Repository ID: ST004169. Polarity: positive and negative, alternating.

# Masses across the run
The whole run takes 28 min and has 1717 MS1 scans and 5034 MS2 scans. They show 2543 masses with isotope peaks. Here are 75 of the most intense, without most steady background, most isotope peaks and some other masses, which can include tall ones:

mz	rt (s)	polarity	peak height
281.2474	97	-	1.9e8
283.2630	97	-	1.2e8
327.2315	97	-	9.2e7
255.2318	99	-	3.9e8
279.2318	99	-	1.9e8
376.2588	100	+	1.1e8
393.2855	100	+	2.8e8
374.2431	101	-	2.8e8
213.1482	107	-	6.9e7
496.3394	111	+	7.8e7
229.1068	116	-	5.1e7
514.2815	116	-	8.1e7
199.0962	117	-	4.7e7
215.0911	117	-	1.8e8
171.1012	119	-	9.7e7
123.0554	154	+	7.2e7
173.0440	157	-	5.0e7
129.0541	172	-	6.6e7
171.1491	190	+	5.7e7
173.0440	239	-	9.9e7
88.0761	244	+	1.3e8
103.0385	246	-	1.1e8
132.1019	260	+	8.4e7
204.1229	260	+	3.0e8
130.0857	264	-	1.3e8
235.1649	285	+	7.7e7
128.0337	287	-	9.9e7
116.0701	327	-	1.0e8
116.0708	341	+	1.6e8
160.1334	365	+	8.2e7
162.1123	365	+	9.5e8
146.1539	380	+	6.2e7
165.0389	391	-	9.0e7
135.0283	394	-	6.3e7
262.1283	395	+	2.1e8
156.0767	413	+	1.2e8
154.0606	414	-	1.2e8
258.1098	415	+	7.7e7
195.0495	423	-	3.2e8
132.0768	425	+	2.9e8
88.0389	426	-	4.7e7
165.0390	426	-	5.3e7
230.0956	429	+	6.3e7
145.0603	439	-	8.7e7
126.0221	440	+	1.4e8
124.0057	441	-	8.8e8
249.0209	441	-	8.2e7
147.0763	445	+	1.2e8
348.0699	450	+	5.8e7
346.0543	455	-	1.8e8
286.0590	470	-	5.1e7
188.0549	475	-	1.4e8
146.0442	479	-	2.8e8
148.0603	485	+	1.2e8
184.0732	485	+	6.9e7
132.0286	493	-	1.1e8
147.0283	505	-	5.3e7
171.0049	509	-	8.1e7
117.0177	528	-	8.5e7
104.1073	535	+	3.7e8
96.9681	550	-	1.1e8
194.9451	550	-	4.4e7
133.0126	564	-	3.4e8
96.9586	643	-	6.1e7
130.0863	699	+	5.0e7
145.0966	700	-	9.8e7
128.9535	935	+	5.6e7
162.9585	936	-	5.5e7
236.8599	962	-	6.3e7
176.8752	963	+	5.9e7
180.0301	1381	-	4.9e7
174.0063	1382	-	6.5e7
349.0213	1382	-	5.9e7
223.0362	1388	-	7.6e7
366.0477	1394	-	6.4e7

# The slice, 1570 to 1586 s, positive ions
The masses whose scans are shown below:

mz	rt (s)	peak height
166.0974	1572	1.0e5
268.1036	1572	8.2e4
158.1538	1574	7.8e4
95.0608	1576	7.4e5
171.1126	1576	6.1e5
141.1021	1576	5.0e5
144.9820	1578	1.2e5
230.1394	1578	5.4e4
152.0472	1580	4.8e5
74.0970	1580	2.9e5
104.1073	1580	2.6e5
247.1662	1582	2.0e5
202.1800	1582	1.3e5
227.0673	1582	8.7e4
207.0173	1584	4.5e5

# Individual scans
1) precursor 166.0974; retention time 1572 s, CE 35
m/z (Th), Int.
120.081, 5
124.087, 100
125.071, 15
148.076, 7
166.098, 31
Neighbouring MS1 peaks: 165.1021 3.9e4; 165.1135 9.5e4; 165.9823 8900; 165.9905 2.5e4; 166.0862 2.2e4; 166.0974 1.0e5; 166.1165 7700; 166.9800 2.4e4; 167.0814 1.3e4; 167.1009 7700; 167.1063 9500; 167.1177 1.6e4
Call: Ion C8H12N3O+, likely [M+H]+ of C8H11N3O; structure open.
Fragment ions:
  m/z 166.098 C8H12N3O+ (precursor)
  m/z 125.071 C6H9N2O+ (C2H3N lost)
  m/z 124.087 C6H10N3+ (C2H2O lost)

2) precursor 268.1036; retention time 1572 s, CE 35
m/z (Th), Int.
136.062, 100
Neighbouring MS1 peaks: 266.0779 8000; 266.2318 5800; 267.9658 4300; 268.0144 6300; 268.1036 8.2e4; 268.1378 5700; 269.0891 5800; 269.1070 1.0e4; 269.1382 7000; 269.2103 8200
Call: Ion C10H14N5O4+, likely [M+H]+ of C10H13N5O4; structure open. Likely class: Purine nucleosides.
Chance of each structure for C10H13N5O4 [M+H]+:
  Adenosine, Nc1ncnc2c1ncn2C1OC(CO)C(O)C1O, p=0.32
  2-(6-aminopurin-9-yl)-5-methoxyoxolane-3,4-diol, COC1OC(n2cnc3c(N)ncnc32)C(O)C1O, p=0.03
  other, p=0.65
Fragment ions:
  m/z 136.062 C5H6N5+ (C5H8O4 lost)

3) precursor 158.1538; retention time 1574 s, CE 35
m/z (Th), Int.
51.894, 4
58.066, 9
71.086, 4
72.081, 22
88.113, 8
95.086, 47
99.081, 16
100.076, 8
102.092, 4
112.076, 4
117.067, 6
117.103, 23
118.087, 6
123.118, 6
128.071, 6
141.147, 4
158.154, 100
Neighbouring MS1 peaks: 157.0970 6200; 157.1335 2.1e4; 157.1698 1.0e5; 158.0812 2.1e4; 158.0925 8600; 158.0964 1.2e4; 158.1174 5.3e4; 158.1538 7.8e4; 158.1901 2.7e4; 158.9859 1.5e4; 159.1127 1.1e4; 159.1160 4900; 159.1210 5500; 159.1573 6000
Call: Ion C9H20NO+, likely [M+H]+ of C9H19NO; structure open. The spectrum may be mixed.
Fragment ions:
  m/z 158.154 C9H20NO+ (precursor)
  m/z 123.118 C9H15+ (H2O + NH3 lost)
  m/z 102.092 C5H12NO+ (C4H8 lost)
  m/z 100.076 C5H10NO+ (C4H10 lost)
  m/z 99.081 C6H11O+ (C3H9N lost)
  m/z 95.086 C7H11+
  m/z 88.113 C5H14N+ (C4H6O lost)
  m/z 72.081 C4H10N+ (C5H10O lost)
  m/z 71.086 C5H11+ (C4H9NO lost)
  m/z 58.066 C3H8N+ (C6H12O lost)

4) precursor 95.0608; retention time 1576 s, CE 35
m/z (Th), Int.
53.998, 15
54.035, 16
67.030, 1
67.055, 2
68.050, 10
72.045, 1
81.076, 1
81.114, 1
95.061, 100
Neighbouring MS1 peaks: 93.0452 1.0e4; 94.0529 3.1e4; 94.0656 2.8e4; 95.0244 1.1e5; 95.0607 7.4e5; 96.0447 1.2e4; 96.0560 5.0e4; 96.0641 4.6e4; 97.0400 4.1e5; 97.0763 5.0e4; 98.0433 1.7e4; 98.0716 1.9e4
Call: Ion formula C5H7N2+; adduct and structure open.
Fragment ions:
  m/z 95.061 C5H7N2+ (precursor)
  m/z 68.050 C4H6N+ (HCN lost)
  m/z 67.030 C3H3N2+ (C2H4 lost)
  m/z 54.035 C3H4N+ (C2H3N lost)

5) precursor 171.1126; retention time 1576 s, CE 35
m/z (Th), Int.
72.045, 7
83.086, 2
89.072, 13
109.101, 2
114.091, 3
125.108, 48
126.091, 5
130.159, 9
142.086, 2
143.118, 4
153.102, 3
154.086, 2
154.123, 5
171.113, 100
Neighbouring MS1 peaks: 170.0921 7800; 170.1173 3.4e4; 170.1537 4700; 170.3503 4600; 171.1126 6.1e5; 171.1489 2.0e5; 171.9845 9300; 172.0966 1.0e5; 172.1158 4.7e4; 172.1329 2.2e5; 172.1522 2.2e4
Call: Ion formula C8H15N2O2+; adduct and structure open.
Fragment ions:
  m/z 171.113 C8H15N2O2+ (precursor)
  m/z 153.102 C8H13N2O+ (H2O lost)
  m/z 143.118 C7H15N2O+ (CO lost)
  m/z 142.086 C7H12NO2+ (CH3N lost)
  m/z 126.091 C7H12NO+ (CH3NO lost)
  m/z 125.108 C7H13N2+ (CH2O2 lost)
  m/z 114.091 C6H12NO+ (C2H3NO lost)
  m/z 89.072 C3H9N2O+ (C5H6O lost)
  m/z 72.045 C3H6NO+ (C5H9NO lost)

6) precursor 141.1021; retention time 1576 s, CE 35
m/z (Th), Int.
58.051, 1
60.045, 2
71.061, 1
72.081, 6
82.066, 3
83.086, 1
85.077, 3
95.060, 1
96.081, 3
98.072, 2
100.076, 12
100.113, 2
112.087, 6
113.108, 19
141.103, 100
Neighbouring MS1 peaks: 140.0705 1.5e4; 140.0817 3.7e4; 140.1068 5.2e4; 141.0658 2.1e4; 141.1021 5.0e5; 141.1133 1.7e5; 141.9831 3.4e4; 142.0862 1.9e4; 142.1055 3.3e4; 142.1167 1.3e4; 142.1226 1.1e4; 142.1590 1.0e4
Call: Ion formula C7H13N2O+; adduct and structure open.
Fragment ions:
  m/z 141.103 C7H13N2O+ (precursor)
  m/z 113.108 C6H13N2+ (CO lost)
  m/z 100.076 C5H10NO+ (C2H3N lost)
  m/z 96.081 C6H10N+ (CH3NO lost)
  m/z 95.060 C5H7N2+ (C2H6O lost)
  m/z 85.077 C4H9N2+ (C3H4O lost)
  m/z 82.066 C5H8N+ (C2H5NO lost)
  m/z 72.081 C4H10N+ (C3H3NO lost)
  m/z 60.045 C2H6NO+ (C5H7N lost)

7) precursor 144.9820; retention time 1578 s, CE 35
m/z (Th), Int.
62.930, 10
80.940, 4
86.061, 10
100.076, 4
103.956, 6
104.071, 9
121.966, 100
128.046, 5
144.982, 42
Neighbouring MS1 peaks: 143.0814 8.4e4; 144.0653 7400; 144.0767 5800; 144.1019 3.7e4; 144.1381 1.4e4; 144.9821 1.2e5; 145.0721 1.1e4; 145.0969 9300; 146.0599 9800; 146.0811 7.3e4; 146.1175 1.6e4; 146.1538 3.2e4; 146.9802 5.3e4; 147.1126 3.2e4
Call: Reads as inorganic or metal-containing ion.

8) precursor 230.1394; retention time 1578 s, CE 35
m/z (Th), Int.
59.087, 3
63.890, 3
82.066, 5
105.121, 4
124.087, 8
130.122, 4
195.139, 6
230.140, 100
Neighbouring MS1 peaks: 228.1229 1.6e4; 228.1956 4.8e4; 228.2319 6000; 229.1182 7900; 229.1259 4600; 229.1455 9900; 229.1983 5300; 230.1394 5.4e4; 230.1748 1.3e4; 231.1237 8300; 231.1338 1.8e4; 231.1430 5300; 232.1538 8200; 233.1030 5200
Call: Tentative composition C12H16N5+. Another ion of the same compound would help confirm this.

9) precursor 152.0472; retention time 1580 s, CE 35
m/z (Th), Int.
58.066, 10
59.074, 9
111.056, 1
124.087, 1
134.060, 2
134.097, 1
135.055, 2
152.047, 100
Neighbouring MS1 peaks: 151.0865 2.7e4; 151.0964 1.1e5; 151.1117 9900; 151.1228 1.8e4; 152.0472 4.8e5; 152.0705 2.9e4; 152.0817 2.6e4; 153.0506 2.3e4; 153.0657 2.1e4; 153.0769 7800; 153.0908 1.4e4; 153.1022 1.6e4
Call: Ion formula C6H11KNO+; adduct and structure open. Another ion of the same compound would help confirm this.
Fragment ions:
  m/z 152.047 C6H11KNO+ (precursor)
  m/z 58.066 C3H8N+ (C3H3KO lost)

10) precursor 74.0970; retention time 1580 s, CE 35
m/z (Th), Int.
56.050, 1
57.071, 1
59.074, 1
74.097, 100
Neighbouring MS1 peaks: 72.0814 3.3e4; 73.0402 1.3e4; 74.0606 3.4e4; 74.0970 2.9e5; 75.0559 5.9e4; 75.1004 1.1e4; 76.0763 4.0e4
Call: Tentative composition C4H12N+.
Chance of each structure for C4H11N [M+H]+:
  Isobutylamine, CC(C)CN, p=0.39
  other, p=0.61
Fragment ions:
  m/z 74.097 C4H12N+ (precursor)
  m/z 57.071 C4H9+ (NH3 lost)

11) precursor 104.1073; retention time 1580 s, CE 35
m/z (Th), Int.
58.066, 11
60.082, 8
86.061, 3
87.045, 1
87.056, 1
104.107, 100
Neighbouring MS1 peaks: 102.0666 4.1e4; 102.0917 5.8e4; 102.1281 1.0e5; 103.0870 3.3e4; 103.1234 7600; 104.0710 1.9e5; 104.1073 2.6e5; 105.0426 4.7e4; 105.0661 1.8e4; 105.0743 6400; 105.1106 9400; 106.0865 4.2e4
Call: [M]+ of C5H14NO; a weak lead is Choline, C[N+](C)(C)CCO or something close to it.
Chance of each structure for C5H14NO [M]+:
  Choline, C[N+](C)(C)CCO, p=0.45
  other, p=0.55
Fragment ions:
  m/z 104.107 C5H14NO+ (precursor)
  m/z 60.082 C3H10N+ (C2H4O lost)
  m/z 58.066 C3H8N+ (C2H6O lost)

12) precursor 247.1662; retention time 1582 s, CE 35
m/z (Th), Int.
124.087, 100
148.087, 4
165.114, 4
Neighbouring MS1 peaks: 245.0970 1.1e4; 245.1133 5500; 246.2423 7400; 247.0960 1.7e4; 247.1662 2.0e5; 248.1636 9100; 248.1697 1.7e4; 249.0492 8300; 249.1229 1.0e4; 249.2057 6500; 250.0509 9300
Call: Tentative composition C12H19N6+.
Fragment ions:
  m/z 124.087 C6H10N3+ (C6H9N3 lost)

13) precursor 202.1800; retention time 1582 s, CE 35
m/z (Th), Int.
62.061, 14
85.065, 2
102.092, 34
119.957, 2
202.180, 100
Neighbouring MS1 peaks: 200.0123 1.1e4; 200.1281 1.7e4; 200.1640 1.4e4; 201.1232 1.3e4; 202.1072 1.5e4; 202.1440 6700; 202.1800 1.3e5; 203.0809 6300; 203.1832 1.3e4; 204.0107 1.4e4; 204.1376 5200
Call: [M+H]+ of C11H23NO2; a weak lead is 4-Hydroxy-1-(2-hydroxyethyl)-2,2,6,6-tetramethylpiperidine, CC1(C)CC(O)CC(C)(C)N1CCO or something close to it.
Chance of each structure for C11H23NO2 [M+H]+:
  4-Hydroxy-1-(2-hydroxyethyl)-2,2,6,6-tetramethylpiperidine, CC1(C)CC(O)CC(C)(C)N1CCO, p=0.39
  1-(2-hydroxyethyl)-2,2,5,6-tetramethylpiperidin-4-ol, CC1C(O)CC(C)(C)N(CCO)C1C, p=0.04
  1-(2-hydroxyethyl)-2,2,5,5-tetramethylpiperidin-4-ol, CC1(C)CN(CCO)C(C)(C)CC1O, p=0.04
  other, p=0.53
Fragment ions:
  m/z 202.180 C11H24NO2+ (precursor)
  m/z 102.092 C5H12NO+ (C6H12O lost)
  m/z 85.065 C5H9O+ (C6H15NO lost)
  m/z 62.061 C2H8NO+ (C9H16O lost)

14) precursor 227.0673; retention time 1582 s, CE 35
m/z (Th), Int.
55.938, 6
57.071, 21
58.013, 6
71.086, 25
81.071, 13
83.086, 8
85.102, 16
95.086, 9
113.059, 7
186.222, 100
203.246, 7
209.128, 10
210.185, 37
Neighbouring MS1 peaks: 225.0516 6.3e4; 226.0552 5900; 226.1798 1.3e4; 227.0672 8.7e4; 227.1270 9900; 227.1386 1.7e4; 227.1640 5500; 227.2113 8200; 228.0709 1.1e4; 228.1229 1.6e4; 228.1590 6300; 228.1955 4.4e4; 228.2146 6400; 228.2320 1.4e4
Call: Fragments with one fitting formula: 85.102 C6H13+, 83.086 C6H11+, 81.071 C6H9+, 71.086 C5H11+, 57.071 C4H9+.

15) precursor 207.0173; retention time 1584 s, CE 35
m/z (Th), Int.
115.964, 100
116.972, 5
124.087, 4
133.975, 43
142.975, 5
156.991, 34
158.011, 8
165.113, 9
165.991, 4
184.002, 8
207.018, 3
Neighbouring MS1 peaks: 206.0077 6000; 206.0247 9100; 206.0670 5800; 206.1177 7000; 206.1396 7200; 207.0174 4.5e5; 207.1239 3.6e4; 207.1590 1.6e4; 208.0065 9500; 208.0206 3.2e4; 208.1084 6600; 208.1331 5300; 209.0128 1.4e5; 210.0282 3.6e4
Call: Reads as inorganic or metal-containing ion. A better scan would help confirm this.

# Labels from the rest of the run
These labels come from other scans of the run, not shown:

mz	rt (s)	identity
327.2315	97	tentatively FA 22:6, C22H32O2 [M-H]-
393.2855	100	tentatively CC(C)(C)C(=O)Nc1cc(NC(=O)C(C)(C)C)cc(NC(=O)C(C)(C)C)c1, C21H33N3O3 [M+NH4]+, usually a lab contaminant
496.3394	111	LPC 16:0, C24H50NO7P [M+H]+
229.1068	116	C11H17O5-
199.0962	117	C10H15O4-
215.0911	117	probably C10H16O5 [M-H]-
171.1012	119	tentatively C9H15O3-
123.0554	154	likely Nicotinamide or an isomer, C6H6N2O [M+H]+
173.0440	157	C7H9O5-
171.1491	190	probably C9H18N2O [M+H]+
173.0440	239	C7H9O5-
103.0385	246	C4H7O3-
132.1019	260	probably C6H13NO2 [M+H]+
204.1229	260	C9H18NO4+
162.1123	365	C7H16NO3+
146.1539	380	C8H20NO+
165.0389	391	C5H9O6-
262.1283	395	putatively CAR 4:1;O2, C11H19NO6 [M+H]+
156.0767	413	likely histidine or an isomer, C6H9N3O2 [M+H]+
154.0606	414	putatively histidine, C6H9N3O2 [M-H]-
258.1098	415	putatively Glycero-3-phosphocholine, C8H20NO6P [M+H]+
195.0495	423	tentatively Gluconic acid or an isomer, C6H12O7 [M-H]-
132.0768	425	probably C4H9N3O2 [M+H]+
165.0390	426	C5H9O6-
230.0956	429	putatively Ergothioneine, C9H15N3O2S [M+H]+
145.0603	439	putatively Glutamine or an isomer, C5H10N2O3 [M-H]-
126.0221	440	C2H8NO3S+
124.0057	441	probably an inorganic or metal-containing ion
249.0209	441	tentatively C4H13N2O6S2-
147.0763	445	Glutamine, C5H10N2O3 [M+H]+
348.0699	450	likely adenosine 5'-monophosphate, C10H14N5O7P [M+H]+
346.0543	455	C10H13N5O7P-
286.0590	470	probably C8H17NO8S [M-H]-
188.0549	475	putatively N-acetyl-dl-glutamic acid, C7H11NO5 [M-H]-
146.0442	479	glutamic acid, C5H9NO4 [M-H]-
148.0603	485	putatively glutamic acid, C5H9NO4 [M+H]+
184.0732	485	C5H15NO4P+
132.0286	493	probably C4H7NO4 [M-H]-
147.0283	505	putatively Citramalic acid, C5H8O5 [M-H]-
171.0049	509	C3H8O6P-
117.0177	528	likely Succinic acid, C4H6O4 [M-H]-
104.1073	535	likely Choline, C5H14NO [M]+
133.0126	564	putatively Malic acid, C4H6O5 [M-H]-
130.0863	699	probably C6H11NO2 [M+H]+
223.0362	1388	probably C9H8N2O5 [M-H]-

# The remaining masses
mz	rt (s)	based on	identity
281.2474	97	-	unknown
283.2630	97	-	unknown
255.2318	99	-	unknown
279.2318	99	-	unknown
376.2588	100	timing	probably [M+H]+ of the molecule that gives 393.2855 (C21H33N3O3), usually a lab contaminant
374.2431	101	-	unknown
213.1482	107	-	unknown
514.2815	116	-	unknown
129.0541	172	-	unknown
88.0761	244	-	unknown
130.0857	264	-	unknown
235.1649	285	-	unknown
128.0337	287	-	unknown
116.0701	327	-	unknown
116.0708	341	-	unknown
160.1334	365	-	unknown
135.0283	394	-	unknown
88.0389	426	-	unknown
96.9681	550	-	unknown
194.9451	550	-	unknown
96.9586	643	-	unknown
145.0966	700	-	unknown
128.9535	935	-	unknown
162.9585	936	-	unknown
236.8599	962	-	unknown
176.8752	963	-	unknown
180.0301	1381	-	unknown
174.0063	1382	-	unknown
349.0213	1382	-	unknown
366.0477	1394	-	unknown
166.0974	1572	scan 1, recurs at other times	probably C8H11N3O [M+H]+ (perhaps background, or a peak's tail)
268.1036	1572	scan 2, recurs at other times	probably C10H13N5O4 [M+H]+ (perhaps background, or a peak's tail)
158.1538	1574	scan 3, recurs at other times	probably C9H19NO [M+H]+ (the spectrum may be mixed) (perhaps background, or a peak's tail)
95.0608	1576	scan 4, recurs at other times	C5H7N2+ (perhaps background, or a peak's tail)
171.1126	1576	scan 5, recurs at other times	C8H15N2O2+ (perhaps background, or a peak's tail)
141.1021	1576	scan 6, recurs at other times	C7H13N2O+ (perhaps background, or a peak's tail)
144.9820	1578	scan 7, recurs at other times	probably an inorganic or metal-containing ion (perhaps background, or a peak's tail)
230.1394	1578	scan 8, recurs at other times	tentatively C12H16N5+ (perhaps background, or a peak's tail)
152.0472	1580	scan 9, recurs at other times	probably C6H11KNO+ (perhaps background, or a peak's tail)
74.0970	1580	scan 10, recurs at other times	tentatively C4H12N+ (perhaps background, or a peak's tail)
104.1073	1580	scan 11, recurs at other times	tentatively Choline or an isomer, C5H14NO [M]+ (perhaps background, or a peak's tail)
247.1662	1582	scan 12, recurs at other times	tentatively C12H19N6+ (perhaps background, or a peak's tail)
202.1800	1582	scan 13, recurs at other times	tentatively 4-Hydroxy-1-(2-hydroxyethyl)-2,2,6,6-tetramethylpiperidine or an isomer, C11H23NO2 [M+H]+, usually a lab contaminant (perhaps background, or a peak's tail)
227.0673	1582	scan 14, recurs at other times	unknown (perhaps background, or a peak's tail)
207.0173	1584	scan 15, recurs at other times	probably an inorganic or metal-containing ion (perhaps background, or a peak's tail)

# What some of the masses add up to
- At 100 s, 2 masses probably come from one molecule, tentatively CC(C)(C)C(=O)Nc1cc(NC(=O)C(C)(C)C)cc(NC(=O)C(C)(C)C)c1 (C21H33N3O3), usually a lab contaminant: 393.2855 [M+NH4]+ and 376.2588 [M+H]+.